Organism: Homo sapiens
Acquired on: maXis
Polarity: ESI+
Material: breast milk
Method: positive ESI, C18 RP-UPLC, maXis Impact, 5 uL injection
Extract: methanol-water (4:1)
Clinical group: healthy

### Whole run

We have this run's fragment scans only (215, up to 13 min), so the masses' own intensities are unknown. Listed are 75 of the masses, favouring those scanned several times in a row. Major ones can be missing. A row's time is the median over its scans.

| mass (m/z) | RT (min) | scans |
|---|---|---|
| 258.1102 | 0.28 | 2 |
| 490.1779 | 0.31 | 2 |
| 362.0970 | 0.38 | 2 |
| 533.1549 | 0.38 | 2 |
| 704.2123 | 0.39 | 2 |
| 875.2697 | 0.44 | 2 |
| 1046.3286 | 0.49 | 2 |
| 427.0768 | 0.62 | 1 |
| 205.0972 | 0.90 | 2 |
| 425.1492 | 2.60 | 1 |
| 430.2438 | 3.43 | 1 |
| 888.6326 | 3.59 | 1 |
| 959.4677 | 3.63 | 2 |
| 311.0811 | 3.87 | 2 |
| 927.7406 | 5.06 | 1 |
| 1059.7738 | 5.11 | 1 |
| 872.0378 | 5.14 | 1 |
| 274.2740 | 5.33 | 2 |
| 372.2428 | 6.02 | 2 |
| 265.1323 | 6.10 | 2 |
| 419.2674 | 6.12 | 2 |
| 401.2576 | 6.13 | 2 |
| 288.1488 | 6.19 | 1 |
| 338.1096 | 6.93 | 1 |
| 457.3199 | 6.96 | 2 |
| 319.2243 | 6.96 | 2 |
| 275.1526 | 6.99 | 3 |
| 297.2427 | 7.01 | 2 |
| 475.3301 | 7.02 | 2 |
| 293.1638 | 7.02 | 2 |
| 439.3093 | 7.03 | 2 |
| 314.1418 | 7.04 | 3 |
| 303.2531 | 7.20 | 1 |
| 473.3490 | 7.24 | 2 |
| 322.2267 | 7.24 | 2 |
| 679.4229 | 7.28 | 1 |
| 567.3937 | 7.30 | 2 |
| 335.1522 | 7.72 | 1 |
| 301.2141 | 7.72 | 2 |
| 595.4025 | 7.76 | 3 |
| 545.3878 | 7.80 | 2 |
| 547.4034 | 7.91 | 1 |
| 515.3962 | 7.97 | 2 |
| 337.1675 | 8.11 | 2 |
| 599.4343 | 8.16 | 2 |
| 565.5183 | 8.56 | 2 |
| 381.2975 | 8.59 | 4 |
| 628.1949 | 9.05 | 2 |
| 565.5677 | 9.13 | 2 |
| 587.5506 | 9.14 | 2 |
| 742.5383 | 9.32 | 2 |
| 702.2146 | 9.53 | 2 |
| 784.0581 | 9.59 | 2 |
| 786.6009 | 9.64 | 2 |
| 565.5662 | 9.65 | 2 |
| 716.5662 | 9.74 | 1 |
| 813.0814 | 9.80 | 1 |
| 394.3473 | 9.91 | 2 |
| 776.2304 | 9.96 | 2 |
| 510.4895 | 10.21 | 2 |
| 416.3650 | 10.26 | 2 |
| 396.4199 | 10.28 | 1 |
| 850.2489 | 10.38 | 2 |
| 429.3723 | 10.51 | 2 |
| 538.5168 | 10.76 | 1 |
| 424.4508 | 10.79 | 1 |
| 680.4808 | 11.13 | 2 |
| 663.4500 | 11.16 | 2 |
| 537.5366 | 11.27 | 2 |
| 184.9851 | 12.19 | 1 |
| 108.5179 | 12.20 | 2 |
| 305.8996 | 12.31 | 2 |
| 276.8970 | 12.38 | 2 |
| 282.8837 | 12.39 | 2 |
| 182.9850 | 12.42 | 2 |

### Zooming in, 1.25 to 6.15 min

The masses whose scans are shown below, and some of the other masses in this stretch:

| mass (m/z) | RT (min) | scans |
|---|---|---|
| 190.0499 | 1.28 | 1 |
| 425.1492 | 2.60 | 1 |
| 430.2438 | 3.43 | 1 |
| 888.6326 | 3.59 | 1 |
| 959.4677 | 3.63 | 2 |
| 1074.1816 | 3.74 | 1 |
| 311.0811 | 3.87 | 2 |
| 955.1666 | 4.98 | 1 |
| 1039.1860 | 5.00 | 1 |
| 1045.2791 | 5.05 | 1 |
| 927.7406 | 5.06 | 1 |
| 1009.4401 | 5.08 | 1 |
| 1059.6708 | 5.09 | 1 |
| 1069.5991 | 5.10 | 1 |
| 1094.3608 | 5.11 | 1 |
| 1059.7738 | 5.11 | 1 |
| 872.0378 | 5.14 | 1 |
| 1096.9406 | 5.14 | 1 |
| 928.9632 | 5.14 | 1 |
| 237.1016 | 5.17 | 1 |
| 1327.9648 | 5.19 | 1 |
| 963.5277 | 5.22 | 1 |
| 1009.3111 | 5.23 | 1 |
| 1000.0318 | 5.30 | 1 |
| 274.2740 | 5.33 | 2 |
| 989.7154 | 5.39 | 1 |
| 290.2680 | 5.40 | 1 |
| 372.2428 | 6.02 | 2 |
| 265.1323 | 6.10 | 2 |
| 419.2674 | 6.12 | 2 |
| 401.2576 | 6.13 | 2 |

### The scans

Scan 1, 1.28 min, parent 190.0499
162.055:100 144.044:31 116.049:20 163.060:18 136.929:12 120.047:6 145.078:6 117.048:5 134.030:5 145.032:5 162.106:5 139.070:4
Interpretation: Likely Kynurenic acid, O=C(O)c1cc(=O)c2ccccc2[nH]1 (C10H7NO3, [M+H]+). A better scan would help confirm this.
Chance of each structure for C10H7NO3 [M+H]+:
Kynurenic acid, O=C(O)c1cc(=O)c2ccccc2[nH]1 (76%)
8-hydroxy-2-quinolinecarboxylic acid, O=C(O)c1ccc2cccc(O)c2n1 (3%)
something else (21%)
Assigned peaks:
162.055 = C9H8NO2+ (loss of CO)
144.044 = C9H6NO+ (loss of CH2O2)
116.049 = C8H6N+ (loss of C2H2O3)

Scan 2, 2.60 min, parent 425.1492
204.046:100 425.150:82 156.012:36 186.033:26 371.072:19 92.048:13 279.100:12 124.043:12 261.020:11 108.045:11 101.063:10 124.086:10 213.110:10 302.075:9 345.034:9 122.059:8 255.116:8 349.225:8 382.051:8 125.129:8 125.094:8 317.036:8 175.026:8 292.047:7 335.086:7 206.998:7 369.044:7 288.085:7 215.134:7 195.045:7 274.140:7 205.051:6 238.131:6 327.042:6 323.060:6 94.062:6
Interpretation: Likely formula C18H24N4O6S ([M+H]+, ion C18H25N4O6S+). Likely class: Benzene and substituted derivatives. A better scan would help confirm this.
Chance of each structure for C18H24N4O6S [M+H]+:
Cc1cc(C)nc(NS(=O)(=O)c2ccc(NC3OC(C)C(O)C(O)C3O)cc2)n1 (in silico) (18%)
something else (82%)
Assigned peaks:
425.150 = C18H25N4O6S+ (precursor)
279.100 = C10H19N2O5S+
274.140 = C11H20N3O5+
261.020 = C11H7N3O3S+•
255.116 = C12H19N2O2S+
195.045 = C13H7O2+
186.033 = C6H8N3O2S+
156.012 = C6H6NO2S+
124.086 = C6H10N3+
124.043 = C3H10NO2S+
122.059 = C7H8NO+
108.045 = C6H6NO+

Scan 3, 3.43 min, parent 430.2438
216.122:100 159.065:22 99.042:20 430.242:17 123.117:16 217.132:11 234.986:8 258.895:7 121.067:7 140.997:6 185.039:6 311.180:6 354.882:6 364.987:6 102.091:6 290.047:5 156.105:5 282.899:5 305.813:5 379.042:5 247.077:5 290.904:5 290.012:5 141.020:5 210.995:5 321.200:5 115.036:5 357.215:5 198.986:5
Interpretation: Best ion formula, uncertain: C21H36NO8+.
Assigned peaks:
430.242 = C21H36NO8+ (precursor)
216.122 = C10H18NO4+
159.065 = C7H11O4+
123.117 = C9H15+
102.091 = C5H12NO+

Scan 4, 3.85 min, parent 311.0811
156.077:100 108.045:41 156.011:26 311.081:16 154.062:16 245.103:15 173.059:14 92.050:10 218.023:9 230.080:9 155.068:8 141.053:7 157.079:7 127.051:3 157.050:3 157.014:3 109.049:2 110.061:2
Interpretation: Likely Sulfadimethoxine, COc1cc(NS(=O)(=O)c2ccc(N)cc2)nc(OC)n1 (C12H14N4O4S, [M+H]+). Likely class: Benzene and substituted derivatives.
Chance of each structure for C12H14N4O4S [M+H]+:
Sulfadimethoxine, COc1cc(NS(=O)(=O)c2ccc(N)cc2)nc(OC)n1 (78%)
sulphamoprine, COc1cc(OC)nc(NS(=O)(=O)c2ccc(N)cc2)n1 (9%)
Sulfadoxine, COc1ncnc(NS(=O)(=O)c2ccc(N)cc2)c1OC (5%)
something else (8%)
Assigned peaks:
311.081 = C12H15N4O4S+ (precursor)
245.103 = C12H13N4O2+ (loss of H2O2S)
218.023 = C6H8N3O4S+ (*S(=O)(=O)Nc1cc(OC)nc(OC)n1)
173.059 = C9H7N3O+•
156.077 = C6H10N3O2+ (*Nc1cc(OC)nc(OC)n1)
156.011 = C6H6NO2S+ (*S(=O)(=O)c1ccc(N)cc1)
154.062 = C6H8N3O2+ (*Nc1cc(OC)nc(OC)n1)
108.045 = C6H6NO+
92.050 = C6H6N+ (*c1ccc(N)cc1)

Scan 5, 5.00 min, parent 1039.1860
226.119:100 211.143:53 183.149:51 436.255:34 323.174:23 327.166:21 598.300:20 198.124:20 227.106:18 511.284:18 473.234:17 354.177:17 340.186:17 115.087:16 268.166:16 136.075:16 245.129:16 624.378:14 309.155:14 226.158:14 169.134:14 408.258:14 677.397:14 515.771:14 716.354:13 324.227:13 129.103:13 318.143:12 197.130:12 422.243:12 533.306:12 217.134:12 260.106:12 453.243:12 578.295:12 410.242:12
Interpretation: Small ions: 169.134 C9H17N2O+, 115.087 C5H11N2O+.

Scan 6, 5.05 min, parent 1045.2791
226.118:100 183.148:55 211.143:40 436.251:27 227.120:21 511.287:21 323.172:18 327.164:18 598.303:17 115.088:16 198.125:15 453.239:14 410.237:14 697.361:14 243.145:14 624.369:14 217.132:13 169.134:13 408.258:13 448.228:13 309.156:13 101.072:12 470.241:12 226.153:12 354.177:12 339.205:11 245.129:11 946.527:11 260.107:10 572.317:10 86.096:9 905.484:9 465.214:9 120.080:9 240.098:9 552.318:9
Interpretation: Small ions: 169.134 C9H17N2O+, 120.080 C8H10N+, 101.072 C4H9N2O+, 86.096 C5H12N+.

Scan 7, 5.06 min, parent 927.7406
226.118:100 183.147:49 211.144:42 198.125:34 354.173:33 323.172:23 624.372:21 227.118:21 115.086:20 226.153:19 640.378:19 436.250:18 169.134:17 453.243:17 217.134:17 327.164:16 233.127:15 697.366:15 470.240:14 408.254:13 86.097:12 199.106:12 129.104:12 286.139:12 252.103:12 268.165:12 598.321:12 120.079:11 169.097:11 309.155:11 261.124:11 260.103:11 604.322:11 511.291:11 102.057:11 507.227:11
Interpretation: Small ions: 169.134 C9H17N2O+, 169.097 C8H13N2O2+, 115.086 C5H11N2O+, 86.097 C5H12N+.

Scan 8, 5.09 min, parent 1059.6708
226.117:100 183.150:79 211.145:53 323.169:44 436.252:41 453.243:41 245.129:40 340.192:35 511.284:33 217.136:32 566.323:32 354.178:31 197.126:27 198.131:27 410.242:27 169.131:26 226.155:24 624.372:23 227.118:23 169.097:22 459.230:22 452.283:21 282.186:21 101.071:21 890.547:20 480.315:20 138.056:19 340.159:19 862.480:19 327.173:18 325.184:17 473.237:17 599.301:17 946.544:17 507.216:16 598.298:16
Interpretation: Best ion formula, uncertain: C53H93N7NaO13+. The selected precursor is its M+1 isotope peak.

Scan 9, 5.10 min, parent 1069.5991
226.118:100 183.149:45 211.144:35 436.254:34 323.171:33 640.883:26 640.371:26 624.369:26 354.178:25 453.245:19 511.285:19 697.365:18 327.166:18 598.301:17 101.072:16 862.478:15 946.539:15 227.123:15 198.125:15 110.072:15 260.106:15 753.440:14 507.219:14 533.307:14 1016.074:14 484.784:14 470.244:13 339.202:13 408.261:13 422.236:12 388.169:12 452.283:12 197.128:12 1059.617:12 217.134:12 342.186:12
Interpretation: Small ions: 101.072 C4H9N2O+.

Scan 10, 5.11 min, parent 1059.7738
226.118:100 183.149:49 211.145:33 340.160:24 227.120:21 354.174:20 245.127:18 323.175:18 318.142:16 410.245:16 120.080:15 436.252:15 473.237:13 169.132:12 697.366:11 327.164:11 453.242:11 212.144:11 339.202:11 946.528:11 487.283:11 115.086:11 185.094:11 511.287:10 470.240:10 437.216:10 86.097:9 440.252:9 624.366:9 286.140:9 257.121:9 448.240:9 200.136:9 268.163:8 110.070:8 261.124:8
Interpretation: Small ions: 115.086 C5H11N2O+, 86.097 C5H12N+.

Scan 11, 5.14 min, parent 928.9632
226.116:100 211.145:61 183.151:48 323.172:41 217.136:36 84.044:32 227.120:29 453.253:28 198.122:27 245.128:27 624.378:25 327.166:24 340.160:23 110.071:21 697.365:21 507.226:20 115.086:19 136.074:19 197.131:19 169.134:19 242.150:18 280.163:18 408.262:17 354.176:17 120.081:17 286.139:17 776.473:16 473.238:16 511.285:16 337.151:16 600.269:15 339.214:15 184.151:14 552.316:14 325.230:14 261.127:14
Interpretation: Small ions: 169.134 C9H17N2O+, 120.081 C8H10N+, 110.071 C5H8N3+, 84.044 C4H6NO+. Often a marker: 120.081 (phenylalanine immonium), 110.071 (histidine immonium), 84.044 (glutamate or glutamine fragment); isomers are possible.

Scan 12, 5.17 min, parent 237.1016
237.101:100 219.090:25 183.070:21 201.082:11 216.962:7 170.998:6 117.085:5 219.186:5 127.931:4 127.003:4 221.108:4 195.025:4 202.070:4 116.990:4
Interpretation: Mass differences fit 3 H2O to 183.070.

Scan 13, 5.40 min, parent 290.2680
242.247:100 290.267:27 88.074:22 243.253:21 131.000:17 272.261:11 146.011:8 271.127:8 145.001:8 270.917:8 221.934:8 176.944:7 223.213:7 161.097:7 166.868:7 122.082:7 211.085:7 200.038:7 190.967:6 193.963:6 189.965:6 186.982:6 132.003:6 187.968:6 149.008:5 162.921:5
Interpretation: Best ion formula, uncertain: C16H36NO3+.
Assigned peaks:
290.267 = C16H36NO3+ (precursor)
242.247 = C15H32NO+ (loss of CH4O2)
122.082 = C4H12NO3+

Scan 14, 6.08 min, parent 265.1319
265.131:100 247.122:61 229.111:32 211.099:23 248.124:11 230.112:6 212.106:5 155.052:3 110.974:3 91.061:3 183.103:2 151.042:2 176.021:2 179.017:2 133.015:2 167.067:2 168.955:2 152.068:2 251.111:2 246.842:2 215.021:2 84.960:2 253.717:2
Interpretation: Mass differences fit H2O to 247.122, 2 H2O to 229.111. Candidate ion formulas, none certain: C10H22N2O4P+, score 0.12.

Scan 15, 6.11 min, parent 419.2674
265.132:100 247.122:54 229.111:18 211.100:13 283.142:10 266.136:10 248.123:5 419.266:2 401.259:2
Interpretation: Candidate ion formulas, none certain: C19H39N4O4S+, score 0.12.

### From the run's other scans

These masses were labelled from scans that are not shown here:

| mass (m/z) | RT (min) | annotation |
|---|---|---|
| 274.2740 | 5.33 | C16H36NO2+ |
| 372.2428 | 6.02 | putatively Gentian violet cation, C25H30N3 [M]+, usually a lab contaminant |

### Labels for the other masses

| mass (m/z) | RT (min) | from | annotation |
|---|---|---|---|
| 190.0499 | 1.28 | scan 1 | likely Kynurenic acid, C10H7NO3 [M+H]+ |
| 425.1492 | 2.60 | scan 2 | probably C18H24N4O6S [M+H]+ |
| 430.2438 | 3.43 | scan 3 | tentatively C21H36NO8+ |
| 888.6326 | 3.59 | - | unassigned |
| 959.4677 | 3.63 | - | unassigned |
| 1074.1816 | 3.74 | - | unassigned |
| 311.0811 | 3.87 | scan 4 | likely Sulfadimethoxine, C12H14N4O4S [M+H]+, often an added standard |
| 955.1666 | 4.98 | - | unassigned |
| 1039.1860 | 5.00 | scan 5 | unassigned |
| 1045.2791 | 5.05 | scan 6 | unassigned |
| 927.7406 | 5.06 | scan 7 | unassigned |
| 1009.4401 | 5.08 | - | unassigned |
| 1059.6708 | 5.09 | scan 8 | perhaps an isotope peak of C53H93N7NaO13+ |
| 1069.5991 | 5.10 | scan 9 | unassigned |
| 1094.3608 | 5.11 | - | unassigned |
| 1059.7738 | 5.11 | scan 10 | unassigned |
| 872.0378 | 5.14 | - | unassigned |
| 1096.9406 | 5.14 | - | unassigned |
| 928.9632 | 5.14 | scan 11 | unassigned |
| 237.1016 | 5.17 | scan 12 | unassigned |
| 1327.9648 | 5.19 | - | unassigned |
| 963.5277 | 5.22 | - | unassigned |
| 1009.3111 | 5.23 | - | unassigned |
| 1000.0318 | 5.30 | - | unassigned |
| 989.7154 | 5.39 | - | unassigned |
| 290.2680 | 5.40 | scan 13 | tentatively C16H36NO3+ |
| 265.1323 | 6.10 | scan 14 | unassigned |
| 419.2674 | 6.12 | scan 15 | unassigned |
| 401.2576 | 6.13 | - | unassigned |